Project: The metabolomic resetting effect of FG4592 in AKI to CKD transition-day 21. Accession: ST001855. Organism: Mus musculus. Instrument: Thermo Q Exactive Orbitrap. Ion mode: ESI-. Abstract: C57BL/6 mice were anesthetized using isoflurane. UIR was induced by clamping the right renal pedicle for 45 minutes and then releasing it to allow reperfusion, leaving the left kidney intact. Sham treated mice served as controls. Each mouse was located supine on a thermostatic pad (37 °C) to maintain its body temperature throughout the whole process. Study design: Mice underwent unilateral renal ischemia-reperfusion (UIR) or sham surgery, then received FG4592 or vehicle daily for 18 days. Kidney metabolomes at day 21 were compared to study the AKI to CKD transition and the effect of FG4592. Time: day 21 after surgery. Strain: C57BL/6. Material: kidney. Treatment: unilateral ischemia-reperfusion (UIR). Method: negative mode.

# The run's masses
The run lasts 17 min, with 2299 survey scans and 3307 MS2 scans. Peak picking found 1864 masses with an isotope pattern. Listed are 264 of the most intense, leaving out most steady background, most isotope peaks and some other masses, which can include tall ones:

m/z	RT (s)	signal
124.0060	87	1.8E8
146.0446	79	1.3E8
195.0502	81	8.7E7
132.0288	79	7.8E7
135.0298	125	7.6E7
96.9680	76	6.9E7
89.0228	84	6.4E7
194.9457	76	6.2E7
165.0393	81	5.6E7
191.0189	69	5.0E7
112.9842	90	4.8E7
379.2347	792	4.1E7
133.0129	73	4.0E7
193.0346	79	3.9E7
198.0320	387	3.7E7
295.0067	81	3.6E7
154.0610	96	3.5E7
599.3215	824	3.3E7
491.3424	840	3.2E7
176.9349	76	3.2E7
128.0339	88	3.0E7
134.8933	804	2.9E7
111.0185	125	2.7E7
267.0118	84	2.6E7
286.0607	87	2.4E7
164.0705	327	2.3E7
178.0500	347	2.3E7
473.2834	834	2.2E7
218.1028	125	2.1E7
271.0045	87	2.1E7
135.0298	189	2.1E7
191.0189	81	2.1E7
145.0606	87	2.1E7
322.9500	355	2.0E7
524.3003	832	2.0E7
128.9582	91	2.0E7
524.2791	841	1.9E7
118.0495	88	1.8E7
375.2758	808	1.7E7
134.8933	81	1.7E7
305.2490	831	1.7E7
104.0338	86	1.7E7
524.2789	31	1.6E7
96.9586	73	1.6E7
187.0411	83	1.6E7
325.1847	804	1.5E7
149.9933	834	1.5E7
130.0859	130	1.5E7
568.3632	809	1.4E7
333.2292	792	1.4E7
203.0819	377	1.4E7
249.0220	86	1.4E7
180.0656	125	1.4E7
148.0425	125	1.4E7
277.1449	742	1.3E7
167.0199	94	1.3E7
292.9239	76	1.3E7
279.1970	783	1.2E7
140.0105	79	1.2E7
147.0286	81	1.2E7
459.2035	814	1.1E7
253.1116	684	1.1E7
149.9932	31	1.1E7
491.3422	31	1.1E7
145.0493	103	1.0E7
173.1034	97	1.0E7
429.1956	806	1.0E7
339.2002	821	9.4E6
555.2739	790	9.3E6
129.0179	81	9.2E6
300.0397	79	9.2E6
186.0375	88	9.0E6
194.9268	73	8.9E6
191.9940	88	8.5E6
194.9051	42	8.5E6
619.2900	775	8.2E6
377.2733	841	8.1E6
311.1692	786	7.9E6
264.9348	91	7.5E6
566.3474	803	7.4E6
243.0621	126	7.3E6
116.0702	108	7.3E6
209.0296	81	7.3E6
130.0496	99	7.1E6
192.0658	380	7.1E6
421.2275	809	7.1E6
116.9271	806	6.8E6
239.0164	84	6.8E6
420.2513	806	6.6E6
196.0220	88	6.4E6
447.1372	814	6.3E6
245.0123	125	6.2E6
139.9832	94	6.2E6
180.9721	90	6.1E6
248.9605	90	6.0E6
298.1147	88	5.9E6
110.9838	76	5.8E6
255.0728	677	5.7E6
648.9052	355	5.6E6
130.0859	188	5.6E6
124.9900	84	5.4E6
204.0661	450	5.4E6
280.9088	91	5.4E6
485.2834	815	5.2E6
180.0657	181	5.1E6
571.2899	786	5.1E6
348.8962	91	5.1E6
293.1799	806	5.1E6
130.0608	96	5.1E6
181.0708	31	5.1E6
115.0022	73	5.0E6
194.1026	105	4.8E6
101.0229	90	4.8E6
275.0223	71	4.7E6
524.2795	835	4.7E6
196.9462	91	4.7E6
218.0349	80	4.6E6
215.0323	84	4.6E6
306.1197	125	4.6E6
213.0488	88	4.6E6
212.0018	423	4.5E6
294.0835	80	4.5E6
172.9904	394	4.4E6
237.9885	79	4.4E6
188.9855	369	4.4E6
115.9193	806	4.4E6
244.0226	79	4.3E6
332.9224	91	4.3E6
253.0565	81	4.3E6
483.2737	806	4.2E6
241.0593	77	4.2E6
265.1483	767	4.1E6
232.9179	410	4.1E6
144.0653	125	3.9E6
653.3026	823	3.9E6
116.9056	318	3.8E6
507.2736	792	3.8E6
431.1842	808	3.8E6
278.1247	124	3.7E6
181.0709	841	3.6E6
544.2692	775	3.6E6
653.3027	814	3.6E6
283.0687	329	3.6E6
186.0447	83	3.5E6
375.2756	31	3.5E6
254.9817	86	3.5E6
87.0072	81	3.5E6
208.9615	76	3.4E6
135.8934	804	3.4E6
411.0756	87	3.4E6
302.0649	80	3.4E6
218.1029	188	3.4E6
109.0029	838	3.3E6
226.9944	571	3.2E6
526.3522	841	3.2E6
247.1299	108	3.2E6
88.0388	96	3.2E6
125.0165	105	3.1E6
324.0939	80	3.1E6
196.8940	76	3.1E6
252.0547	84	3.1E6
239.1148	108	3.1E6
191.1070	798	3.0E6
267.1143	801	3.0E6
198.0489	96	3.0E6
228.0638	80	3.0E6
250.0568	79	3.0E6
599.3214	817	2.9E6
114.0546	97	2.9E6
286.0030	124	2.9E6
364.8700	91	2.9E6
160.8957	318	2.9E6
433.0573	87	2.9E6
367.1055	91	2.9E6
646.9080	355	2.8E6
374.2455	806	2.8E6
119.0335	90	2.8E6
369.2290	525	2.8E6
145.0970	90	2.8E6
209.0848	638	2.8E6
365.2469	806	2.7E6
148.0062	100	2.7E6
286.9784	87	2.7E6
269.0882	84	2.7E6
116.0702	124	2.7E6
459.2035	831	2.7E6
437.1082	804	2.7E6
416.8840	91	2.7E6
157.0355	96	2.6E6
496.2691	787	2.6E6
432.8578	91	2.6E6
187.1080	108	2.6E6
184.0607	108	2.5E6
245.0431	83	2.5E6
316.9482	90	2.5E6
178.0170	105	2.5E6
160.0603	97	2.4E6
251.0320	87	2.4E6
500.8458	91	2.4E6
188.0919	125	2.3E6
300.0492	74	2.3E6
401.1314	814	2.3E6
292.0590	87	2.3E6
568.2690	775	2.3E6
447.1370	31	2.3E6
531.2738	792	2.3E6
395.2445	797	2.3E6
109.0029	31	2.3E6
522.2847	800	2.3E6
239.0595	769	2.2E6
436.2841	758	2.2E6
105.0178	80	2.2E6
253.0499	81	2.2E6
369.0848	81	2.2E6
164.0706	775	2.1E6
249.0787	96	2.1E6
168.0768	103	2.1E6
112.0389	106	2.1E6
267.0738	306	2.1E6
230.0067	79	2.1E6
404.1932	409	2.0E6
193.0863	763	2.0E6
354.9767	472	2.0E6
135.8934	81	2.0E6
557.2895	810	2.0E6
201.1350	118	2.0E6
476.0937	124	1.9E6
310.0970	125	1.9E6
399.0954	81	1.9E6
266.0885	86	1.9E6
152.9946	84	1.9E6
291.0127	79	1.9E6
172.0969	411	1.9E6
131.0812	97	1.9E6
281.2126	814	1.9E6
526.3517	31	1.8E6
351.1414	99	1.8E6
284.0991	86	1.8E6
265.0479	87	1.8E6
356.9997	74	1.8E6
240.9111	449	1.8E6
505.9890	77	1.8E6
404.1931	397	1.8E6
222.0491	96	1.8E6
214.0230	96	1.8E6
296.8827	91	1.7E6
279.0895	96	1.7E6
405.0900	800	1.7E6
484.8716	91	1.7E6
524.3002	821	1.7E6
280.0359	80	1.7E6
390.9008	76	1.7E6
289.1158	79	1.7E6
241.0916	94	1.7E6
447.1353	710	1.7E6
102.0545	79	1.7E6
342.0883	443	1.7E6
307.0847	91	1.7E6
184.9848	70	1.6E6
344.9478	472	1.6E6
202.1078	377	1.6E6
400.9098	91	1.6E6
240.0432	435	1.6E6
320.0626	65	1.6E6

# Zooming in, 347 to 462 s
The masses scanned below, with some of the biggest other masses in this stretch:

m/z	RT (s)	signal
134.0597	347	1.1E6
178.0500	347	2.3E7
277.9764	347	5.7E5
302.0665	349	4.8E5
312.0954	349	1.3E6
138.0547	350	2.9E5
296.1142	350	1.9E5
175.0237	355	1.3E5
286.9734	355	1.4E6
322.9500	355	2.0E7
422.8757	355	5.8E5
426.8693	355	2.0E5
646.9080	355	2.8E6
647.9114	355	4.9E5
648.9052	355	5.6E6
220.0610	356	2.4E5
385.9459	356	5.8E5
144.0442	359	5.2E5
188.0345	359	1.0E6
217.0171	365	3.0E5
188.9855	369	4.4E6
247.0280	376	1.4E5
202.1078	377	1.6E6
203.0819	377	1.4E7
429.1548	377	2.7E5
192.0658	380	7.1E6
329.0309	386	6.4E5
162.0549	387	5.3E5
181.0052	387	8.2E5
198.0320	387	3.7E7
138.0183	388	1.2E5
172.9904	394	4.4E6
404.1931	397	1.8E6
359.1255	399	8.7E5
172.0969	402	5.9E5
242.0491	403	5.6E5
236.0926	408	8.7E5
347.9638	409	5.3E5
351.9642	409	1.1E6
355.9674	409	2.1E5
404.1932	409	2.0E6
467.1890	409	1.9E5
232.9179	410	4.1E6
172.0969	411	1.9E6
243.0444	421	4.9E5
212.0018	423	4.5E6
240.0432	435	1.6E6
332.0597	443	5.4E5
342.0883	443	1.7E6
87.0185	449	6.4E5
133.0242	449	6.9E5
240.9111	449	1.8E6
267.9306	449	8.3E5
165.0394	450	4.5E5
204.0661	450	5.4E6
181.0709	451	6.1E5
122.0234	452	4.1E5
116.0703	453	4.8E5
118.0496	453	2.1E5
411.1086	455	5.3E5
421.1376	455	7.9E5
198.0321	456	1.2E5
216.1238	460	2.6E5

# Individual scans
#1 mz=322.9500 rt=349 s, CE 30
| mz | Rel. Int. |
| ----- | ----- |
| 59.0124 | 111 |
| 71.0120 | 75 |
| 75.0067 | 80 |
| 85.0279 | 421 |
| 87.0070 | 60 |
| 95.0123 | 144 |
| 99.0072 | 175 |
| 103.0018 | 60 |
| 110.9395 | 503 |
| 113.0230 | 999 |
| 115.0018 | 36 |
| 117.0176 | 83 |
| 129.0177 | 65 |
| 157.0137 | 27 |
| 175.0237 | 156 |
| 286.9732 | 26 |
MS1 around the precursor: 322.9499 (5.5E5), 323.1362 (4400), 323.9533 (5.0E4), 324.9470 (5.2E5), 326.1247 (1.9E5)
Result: [M-H]- of C8H11Cl3O7; a weak lead is Urochloralic acid, O=C(O)C1OC(OCC(Cl)(Cl)Cl)C(O)C(O)C1O or something close to it. Likely class: Organooxygen compounds.
Peaks:
- 59.0124 C2H3O2-
- 71.0120 C3H3O2-
- 75.0067 C2H3O3-
- 85.0279 C4H5O2-
- 87.0070 C3H3O3-
- 95.0123 C5H3O2-
- 99.0072 C4H3O3-
- 103.0018 C3H3O4-
- 110.9395 C2HCl2O-
- 113.0230 C5H5O3-
- 117.0176 C4H5O4-
- 129.0177 C5H5O4- (C3H5Cl3O3 lost)
- 175.0237 C6H7O6- (C2H3Cl3O lost)
Structure candidates for C8H11Cl3O7 [M-H]-, most likely first:
- Urochloralic acid, O=C(O)C1OC(OCC(Cl)(Cl)Cl)C(O)C(O)C1O: 33%
- O=C(O)C1OC(OC(Cl)(Cl)CCl)C(O)C(O)C1O: 12%
- O=C(O)C1OC(OC(Cl)C(Cl)Cl)C(O)C(O)C1O (in silico): 5%
- something else: 50%

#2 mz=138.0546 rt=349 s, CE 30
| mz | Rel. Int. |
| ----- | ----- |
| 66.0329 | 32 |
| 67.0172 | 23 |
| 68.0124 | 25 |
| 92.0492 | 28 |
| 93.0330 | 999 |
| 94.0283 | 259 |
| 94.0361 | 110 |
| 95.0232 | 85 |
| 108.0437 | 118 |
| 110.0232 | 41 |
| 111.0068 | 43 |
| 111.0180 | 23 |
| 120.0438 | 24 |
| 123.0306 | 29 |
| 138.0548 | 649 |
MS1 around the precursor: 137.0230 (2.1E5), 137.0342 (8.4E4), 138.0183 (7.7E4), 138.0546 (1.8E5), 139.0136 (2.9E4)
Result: Likely formula C7H9NO2 ([M-H]-, ion C7H8NO2-).
Peaks:
- 93.0330 C6H5O- (CH3NO lost)
- 94.0283 C5H4NO- (C2H4O lost)
- 108.0437 C6H6NO- (CH2O lost)
- 110.0232 C5H4NO2- (C2H4 lost)
- 138.0548 C7H8NO2- precursor
Structure candidates for C7H9NO2 [M-H]-, most likely first:
- 3,4-Dihydroxybenzylamine, NCc1ccc(O)c(O)c1: 10%
- something else: 90%

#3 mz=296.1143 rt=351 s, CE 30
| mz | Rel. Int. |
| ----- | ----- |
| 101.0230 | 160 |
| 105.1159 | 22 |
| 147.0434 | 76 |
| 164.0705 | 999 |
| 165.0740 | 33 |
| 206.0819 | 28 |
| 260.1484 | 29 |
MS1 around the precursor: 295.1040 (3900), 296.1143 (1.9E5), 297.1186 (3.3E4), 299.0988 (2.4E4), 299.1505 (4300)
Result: Likely formula C14H19NO6 ([M-H]-, ion C14H18NO6-). Likely class: Carboxylic acids and derivatives.
Peaks:
- 101.0230 C4H5O3- (C10H13NO3 lost)
- 147.0434 C9H7O2- (C5H11NO4 lost)
- 164.0705 C9H10NO2- (C5H8O4 lost)
Structure candidates for C14H19NO6 [M-H]-, most likely first:
- O=C(O)C(Cc1ccccc1)NC1OC(CO)C(O)C1O: 25%
- O=C(O)C(Cc1ccccc1)NCC(=O)C(O)C(O)CO: 15%
- O=C(O)C(Cc1ccccc1)NCC1(O)OCC(O)C1O: 9%
- O=C(O)C(Cc1ccccc1)NC1OCC(O)C(O)C1O (in silico): 4%
- something else: 47%

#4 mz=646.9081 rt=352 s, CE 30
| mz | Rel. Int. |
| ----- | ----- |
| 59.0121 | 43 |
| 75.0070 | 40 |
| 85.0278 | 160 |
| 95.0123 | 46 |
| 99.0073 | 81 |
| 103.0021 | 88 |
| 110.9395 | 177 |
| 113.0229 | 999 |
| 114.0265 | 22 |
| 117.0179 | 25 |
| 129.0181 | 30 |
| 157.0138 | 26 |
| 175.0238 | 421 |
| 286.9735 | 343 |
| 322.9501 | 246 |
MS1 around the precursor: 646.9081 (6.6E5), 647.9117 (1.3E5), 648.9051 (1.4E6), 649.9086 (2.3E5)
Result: Comes out with scan 1, and the two masses fit one molecule, C8H11Cl3O7, as [M-H]- there and [2M-H]- here. The ion is then C16H21Cl6O14-.
Peaks:
- 59.0121 C2H3O2-
- 85.0278 C4H5O2-
- 95.0123 C5H3O2-
- 99.0073 C4H3O3-
- 103.0021 C3H3O4-
- 110.9395 C2HCl2O-
- 113.0229 C5H5O3-
- 175.0238 C6H7O6-

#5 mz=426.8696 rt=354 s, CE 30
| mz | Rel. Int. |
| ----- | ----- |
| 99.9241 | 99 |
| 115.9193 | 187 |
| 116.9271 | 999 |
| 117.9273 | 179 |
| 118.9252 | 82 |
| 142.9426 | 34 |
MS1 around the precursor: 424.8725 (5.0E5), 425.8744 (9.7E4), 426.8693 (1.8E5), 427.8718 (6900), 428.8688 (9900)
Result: Reads as inorganic or metal-containing ion.

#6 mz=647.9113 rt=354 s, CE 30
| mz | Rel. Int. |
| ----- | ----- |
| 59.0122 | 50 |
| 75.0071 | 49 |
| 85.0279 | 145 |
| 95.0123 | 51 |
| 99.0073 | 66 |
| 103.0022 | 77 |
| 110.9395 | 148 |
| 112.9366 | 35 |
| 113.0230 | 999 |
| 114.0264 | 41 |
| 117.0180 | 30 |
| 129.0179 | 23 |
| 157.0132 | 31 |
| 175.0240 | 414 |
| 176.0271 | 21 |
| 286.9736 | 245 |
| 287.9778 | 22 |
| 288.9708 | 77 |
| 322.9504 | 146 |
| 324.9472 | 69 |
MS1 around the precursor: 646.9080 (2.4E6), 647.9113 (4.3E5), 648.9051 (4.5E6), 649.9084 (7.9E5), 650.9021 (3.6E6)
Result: Small ions: 113.0230 C5H5O3-, 103.0022 C3H3O4-, 59.0122 C2H3O2-. No formula scored well. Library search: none.

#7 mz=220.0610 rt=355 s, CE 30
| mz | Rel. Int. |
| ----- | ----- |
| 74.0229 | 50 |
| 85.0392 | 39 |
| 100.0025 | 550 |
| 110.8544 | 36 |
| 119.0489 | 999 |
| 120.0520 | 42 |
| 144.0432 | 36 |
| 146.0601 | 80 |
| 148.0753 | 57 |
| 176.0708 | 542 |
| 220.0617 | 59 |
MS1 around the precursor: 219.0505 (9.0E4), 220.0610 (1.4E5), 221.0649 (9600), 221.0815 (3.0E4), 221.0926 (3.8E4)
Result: The ion is C11H10NO4-. Likely class: Carboxylic acids and derivatives.
Peaks:
- 74.0229 C2H4NO2- (C9H6O2 lost)
- 100.0025 C3H2NO3- (C8H8O lost)
- 119.0489 C8H7O- (C3H3NO3 lost)
- 146.0601 C9H8NO- (C2H2O3 lost)
- 148.0753 C9H10NO- (C2O3 lost)
- 176.0708 C10H10NO2- (CO2 lost)
- 220.0617 C11H10NO4- precursor

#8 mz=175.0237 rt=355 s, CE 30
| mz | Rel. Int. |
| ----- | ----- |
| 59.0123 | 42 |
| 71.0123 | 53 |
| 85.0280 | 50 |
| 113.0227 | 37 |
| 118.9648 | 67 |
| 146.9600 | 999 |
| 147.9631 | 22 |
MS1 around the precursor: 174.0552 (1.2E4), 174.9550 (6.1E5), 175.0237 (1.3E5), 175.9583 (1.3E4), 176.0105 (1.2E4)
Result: The ion is C6H7O6-. Another ion of the same compound would help confirm this. Much of the strong signal is not assigned to this ion. The spectrum may be mixed.

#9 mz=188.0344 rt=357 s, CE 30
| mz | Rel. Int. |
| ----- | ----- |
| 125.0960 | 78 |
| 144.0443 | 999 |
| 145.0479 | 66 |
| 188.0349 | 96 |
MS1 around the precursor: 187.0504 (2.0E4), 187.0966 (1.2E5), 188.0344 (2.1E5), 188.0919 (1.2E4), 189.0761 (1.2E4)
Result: Likely formula C10H7NO3 ([M-H]-, ion C10H6NO3-).
Peaks:
- 144.0443 C9H6NO- (CO2 lost)
- 188.0349 C10H6NO3- precursor
Structure candidates for C10H7NO3 [M-H]-, most likely first:
- Kynurenic acid, O=C(O)c1cc(=O)c2ccccc2[nH]1: 36%
- 4-oxo-1H-quinoline-3-carboxylic acid, O=C(O)c1cnc2ccccc2c1O: 4%
- something else: 60%

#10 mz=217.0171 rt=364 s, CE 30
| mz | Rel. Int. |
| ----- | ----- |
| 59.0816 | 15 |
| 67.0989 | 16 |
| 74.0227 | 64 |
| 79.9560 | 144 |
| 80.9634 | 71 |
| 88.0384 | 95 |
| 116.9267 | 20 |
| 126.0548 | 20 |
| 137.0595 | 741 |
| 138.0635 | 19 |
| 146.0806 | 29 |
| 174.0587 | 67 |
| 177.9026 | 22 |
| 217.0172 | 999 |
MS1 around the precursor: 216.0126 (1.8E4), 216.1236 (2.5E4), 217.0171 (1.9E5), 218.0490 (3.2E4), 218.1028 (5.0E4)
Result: Likely formula C8H10O5S ([M-H]-, ion C8H9O5S-). Likely class: Organic sulfuric acids and derivatives.
Peaks:
- 80.9634 HO3S- (C8H8O2 lost)
- 137.0595 C8H9O2- (SO3 lost)
- 217.0172 C8H9O5S- precursor
Structure candidates for C8H10O5S [M-H]-, most likely first:
- 2-methoxy-4-methylphenol sulfate, COc1cc(C)ccc1OS(=O)(=O)O: 12%
- (5-ethyl-2-hydroxyphenyl)oxidanesulfonic acid, CCc1ccc(O)c(OS(=O)(=O)O)c1: 10%
- Tyrosol 4-sulfate, O=S(=O)(O)Oc1ccc(CCO)cc1: 4%
- (4-ethyl-2-hydroxyphenyl) hydrogen sulfate, CCc1ccc(OS(=O)(=O)O)c(O)c1 (in silico): 3%
- something else: 71%

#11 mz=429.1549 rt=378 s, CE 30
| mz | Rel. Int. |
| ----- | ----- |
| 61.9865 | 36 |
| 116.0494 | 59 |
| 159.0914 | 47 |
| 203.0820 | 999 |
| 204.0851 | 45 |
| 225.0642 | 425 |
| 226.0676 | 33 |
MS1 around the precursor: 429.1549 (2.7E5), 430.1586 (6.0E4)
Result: The ion is C22H22N4NaO4-. Another ion of the same compound would help confirm this.
Peaks:
- 116.0494 C8H6N-
- 159.0914 C10H11N2-
- 225.0642 C13H9N2O2-

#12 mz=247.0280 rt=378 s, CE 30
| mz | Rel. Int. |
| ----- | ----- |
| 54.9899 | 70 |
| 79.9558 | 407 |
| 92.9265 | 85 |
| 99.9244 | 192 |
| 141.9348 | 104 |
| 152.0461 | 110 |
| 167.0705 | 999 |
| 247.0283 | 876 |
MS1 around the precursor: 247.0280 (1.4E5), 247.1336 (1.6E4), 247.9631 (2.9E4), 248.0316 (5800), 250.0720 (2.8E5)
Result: Neutral losses: SO3 to 167.0705. Formula candidates: C9H11O6S-, score 0.12. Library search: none.

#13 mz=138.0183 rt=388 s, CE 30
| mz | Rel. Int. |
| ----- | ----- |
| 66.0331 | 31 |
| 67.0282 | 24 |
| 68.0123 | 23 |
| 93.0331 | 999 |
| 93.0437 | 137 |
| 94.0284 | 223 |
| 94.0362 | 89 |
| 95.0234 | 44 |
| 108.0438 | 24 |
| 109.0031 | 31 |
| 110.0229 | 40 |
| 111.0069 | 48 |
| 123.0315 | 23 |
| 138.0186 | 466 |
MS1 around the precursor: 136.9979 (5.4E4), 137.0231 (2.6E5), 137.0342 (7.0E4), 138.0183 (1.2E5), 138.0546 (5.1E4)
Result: Likely formula C6H5NO3 ([M-H]-, ion C6H4NO3-).

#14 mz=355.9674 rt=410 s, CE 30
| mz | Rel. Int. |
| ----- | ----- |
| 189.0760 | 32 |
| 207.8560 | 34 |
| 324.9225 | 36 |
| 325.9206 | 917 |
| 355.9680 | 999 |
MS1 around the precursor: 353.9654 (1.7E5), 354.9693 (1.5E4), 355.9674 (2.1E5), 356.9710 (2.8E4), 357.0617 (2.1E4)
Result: Reads as inorganic or metal-containing ion.

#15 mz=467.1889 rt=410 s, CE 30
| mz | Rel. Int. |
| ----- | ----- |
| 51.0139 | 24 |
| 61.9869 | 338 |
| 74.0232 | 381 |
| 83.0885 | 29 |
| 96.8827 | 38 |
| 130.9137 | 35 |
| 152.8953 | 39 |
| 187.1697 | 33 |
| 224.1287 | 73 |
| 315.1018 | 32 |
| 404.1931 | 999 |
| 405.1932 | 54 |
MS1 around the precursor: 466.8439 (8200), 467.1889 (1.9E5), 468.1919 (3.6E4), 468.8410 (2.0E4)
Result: Small ions: 74.0232 C2H4NO2-. Formula candidates: C17H32N4O9P-, score 0.16. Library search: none.

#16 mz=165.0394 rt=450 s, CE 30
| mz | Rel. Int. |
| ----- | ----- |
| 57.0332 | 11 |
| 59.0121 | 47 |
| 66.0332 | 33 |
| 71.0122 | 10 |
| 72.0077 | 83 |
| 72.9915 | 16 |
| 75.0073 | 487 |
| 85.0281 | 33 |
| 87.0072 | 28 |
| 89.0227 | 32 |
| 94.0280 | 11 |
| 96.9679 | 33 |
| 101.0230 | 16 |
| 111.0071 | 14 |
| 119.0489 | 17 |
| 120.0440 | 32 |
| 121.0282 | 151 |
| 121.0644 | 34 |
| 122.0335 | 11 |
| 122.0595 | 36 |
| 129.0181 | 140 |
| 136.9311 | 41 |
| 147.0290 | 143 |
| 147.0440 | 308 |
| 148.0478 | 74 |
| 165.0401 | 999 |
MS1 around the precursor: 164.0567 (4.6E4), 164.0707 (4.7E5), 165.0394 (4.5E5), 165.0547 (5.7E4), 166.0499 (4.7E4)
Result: The ion is C5H9O6-. Likely class: Organooxygen compounds.
Peaks:
- 59.0121 C2H3O2- (C3H6O4 lost)
- 75.0073 C2H3O3- (C3H6O3 lost)
- 85.0281 C4H5O2- (CH4O4 lost)
- 87.0072 C3H3O3- (C2H6O3 lost)
- 89.0227 C3H5O3- (C2H4O3 lost)
- 129.0181 C5H5O4- (2 H2O lost)
- 147.0290 C5H7O5- (H2O lost)
- 165.0401 C5H9O6- precursor

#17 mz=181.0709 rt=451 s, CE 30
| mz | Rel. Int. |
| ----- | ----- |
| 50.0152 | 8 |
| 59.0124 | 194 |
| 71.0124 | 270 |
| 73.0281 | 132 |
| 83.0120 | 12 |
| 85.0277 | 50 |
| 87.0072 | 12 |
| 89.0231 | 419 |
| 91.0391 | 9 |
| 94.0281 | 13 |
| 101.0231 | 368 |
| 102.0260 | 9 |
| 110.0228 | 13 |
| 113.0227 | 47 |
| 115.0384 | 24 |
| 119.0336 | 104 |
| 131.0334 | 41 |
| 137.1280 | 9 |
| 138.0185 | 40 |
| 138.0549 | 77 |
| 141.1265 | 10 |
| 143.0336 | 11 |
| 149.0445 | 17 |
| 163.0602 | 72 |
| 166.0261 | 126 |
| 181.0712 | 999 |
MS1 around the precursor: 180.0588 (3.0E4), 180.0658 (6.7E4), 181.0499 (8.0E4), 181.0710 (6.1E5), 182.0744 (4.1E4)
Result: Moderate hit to Mannitol, OCC(O)C(O)C(O)C(O)CO; C6H14O6 as [M-H]-. The formula is firmer than the structure. Regioisomers cannot be ruled out by MS2. Belongs to Organic oxygen compounds > Organooxygen compounds.
Peaks:
- 59.0124 C2H3O2- (C4H10O4 lost)
- 71.0124 C3H3O2-
- 73.0281 C3H5O2- (C3H8O4 lost)
- 83.0120 C4H3O2-
- 85.0277 C4H5O2-
- 87.0072 C3H3O3-
- 89.0231 C3H5O3- (C3H8O3 lost)
- 101.0231 C4H5O3-
- 113.0227 C5H5O3-
- 115.0384 C5H7O3-
- 119.0336 C4H7O4- (C2H6O2 lost)
- 131.0334 C5H7O4-
- 149.0445 C5H9O5- (CH4O lost)
- 163.0602 C6H11O5- (H2O lost)
- 181.0712 C6H13O6- precursor

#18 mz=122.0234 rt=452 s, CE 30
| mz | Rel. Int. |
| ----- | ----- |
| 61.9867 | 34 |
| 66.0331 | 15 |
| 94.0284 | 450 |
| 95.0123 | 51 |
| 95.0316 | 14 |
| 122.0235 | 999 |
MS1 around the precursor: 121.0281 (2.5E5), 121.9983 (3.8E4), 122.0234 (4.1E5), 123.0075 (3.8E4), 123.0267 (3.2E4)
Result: Likely formula C6H5NO2 ([M-H]-, ion C6H4NO2-).
Peaks:
- 94.0284 C5H4NO- (CO lost)
- 95.0123 C5H3O2- (HCN lost)
- 122.0235 C6H4NO2- precursor

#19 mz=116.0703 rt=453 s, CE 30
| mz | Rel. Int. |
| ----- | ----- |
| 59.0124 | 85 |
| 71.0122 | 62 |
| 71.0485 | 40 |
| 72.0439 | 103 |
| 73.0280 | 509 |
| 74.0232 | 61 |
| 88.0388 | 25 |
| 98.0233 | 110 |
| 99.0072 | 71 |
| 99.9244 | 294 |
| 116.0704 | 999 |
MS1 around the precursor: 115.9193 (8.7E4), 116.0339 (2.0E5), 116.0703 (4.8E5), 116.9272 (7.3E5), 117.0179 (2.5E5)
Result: Likely formula C5H11NO2 ([M-H]-, ion C5H10NO2-). Likely class: Carboxylic acids and derivatives.
Peaks:
- 59.0124 C2H3O2- (C3H7N lost)
- 71.0122 C3H3O2- (C2H7N lost)
- 71.0485 C4H7O- (CH3NO lost)
- 72.0439 C3H6NO- (C2H4O lost)
- 73.0280 C3H5O2- (C2H5N lost)
- 74.0232 C2H4NO2- (C3H6 lost)
- 88.0388 C3H6NO2- (C2H4 lost)
- 116.0704 C5H10NO2- precursor
Structure candidates for C5H11NO2 [M-H]-, most likely first:
- VALINE, CC(C)C(N)C(=O)O: 10%
- something else: 90%

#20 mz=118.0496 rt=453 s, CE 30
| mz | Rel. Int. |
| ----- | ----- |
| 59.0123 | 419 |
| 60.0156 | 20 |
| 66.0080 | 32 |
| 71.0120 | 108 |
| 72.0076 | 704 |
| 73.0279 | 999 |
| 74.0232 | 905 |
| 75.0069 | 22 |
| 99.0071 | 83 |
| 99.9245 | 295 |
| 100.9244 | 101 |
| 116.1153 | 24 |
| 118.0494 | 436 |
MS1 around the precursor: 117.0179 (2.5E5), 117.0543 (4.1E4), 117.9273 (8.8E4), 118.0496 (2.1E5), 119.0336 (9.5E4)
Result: Likely formula C4H9NO3 ([M-H]-, ion C4H8NO3-).
Peaks:
- 59.0123 C2H3O2- (C2H5NO lost)
- 71.0120 C3H3O2- (CH5NO lost)
- 72.0076 C2H2NO2- (C2H6O lost)
- 73.0279 C3H5O2- (CH3NO lost)
- 74.0232 C2H4NO2- (C2H4O lost)
- 118.0494 C4H8NO3- precursor
Structure candidates for C4H9NO3 [M-H]-, most likely first:
- threonine, CC(O)C(N)C(=O)O: 45%
- O-methylserine, COCC(N)C(=O)O: 15%
- 1-nitrosobutane-2,3-diol, CC(O)C(O)CN=O: 3%
- something else: 37%

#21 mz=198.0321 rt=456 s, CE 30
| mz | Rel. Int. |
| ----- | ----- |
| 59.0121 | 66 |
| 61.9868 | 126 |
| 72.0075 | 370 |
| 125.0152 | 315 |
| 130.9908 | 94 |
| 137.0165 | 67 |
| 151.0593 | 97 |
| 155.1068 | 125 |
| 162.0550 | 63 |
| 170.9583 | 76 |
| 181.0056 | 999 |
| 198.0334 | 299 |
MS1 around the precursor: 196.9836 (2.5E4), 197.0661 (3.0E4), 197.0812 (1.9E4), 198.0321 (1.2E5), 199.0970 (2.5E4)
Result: The ion is C9H9ClNO2-. Likely class: Carboxylic acids and derivatives.
Peaks:
- 59.0121 C2H3O2- (C7H6ClN lost)
- 72.0075 C2H2NO2- (C7H7Cl lost)
- 125.0152 C7H6Cl- (C2H3NO2 lost)
- 162.0550 C9H8NO2- (HCl lost)
- 181.0056 C9H6ClO2- (NH3 lost)

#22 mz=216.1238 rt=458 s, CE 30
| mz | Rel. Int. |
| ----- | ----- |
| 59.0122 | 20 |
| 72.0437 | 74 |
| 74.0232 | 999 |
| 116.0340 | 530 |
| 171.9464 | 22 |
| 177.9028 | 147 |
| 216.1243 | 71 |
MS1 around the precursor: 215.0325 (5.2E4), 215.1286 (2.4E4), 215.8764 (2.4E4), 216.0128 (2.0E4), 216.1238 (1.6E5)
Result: Likely formula C10H19NO4 ([M-H]-, ion C10H18NO4-). Likely class: Carboxylic acids and derivatives.
Peaks:
- 72.0437 C3H6NO- (C7H12O3 lost)
- 74.0232 C2H4NO2- (C8H14O2 lost)
- 116.0340 C4H6NO3- (C6H12O lost)
- 216.1243 C10H18NO4- precursor
Structure candidates for C10H19NO4 [M-H]-, most likely first:
- 2-(3-hydroxyoctanoylamino)acetic acid, CCCCCC(O)CC(=O)NCC(=O)O (in silico): 15%
- something else: 85%

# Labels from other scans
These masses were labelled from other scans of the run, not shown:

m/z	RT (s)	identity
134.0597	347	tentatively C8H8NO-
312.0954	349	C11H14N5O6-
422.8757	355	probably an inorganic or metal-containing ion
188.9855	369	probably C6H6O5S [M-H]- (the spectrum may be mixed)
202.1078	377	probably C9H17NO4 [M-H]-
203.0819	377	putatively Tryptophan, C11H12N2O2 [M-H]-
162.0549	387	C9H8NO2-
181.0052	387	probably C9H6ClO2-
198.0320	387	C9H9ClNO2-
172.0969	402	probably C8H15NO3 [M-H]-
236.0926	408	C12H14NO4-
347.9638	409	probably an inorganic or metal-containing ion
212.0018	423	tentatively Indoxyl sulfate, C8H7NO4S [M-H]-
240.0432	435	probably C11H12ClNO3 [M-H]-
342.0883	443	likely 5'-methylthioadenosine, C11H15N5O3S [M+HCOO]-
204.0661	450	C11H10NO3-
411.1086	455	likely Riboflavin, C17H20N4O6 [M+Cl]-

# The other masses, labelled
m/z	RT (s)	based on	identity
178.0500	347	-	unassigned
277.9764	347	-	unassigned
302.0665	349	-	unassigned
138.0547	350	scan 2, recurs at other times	probably C7H9NO2 [M-H]- (perhaps background, or a peak's tail)
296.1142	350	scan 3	probably C14H19NO6 [M-H]-
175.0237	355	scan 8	probably C6H7O6- (the spectrum may be mixed)
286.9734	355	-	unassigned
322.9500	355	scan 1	tentatively Urochloralic acid or an isomer, C8H11Cl3O7 [M-H]-
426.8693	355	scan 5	probably an inorganic or metal-containing ion
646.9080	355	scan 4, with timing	probably [2M-H]- of the molecule that gives 322.9500 (tentatively Urochloralic acid or an isomer)
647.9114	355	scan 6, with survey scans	probably an isotope peak of 646.9080
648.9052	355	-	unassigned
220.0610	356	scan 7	C11H10NO4-
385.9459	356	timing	probably [M+NO3]- of the molecule that gives 322.9500 (tentatively Urochloralic acid or an isomer)
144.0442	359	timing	probably an in-source fragment of the molecule that gives 188.0345 (C10H7NO3)
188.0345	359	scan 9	probably C10H7NO3 [M-H]-
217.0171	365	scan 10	probably C8H10O5S [M-H]-
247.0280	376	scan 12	unassigned
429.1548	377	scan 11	probably C22H22N4NaO4-
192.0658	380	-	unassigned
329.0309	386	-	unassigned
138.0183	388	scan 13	probably C6H5NO3 [M-H]-
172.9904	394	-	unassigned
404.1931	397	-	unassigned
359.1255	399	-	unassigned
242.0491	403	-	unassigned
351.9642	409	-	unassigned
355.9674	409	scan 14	probably an inorganic or metal-containing ion
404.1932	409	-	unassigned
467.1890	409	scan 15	unassigned
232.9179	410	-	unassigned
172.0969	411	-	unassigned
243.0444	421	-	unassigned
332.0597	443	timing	probably [M+Cl]- of the molecule that gives 342.0883 (likely 5'-methylthioadenosine)
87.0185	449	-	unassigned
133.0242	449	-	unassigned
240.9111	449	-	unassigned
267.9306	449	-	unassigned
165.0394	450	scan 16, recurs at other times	C5H9O6- (perhaps background, or a peak's tail)
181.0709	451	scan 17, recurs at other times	tentatively Mannitol or an isomer, C6H14O6 [M-H]- (perhaps background, or a peak's tail)
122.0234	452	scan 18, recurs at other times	probably C6H5NO2 [M-H]- (perhaps background, or a peak's tail)
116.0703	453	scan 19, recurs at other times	probably C5H11NO2 [M-H]- (perhaps background, or a peak's tail)
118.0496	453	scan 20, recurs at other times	probably C4H9NO3 [M-H]- (perhaps background, or a peak's tail)
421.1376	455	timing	probably [M+HCOO]- of the molecule that gives 411.1086 (likely Riboflavin)
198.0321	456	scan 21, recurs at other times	C9H9ClNO2- (perhaps background, or a peak's tail)
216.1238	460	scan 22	probably C10H19NO4 [M-H]-

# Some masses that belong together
- At 355 s, 3 masses probably come from one molecule, tentatively Urochloralic acid or an isomer (C8H11Cl3O7): 322.9500 [M-H]-, 385.9459 [M+NO3]- and 646.9080 [2M-H]-.
- At 359 s, 2 masses probably come from one molecule, C10H7NO3: 188.0345 [M-H]- and 144.0442 fragment.
- At 443 s, 2 masses probably come from one molecule, likely 5'-methylthioadenosine (C11H15N5O3S): 342.0883 [M+HCOO]- and 332.0597 [M+Cl]-.
- At 455 s, 2 masses probably come from one molecule, likely Riboflavin (C17H20N4O6): 411.1086 [M+Cl]- and 421.1376 [M+HCOO]-.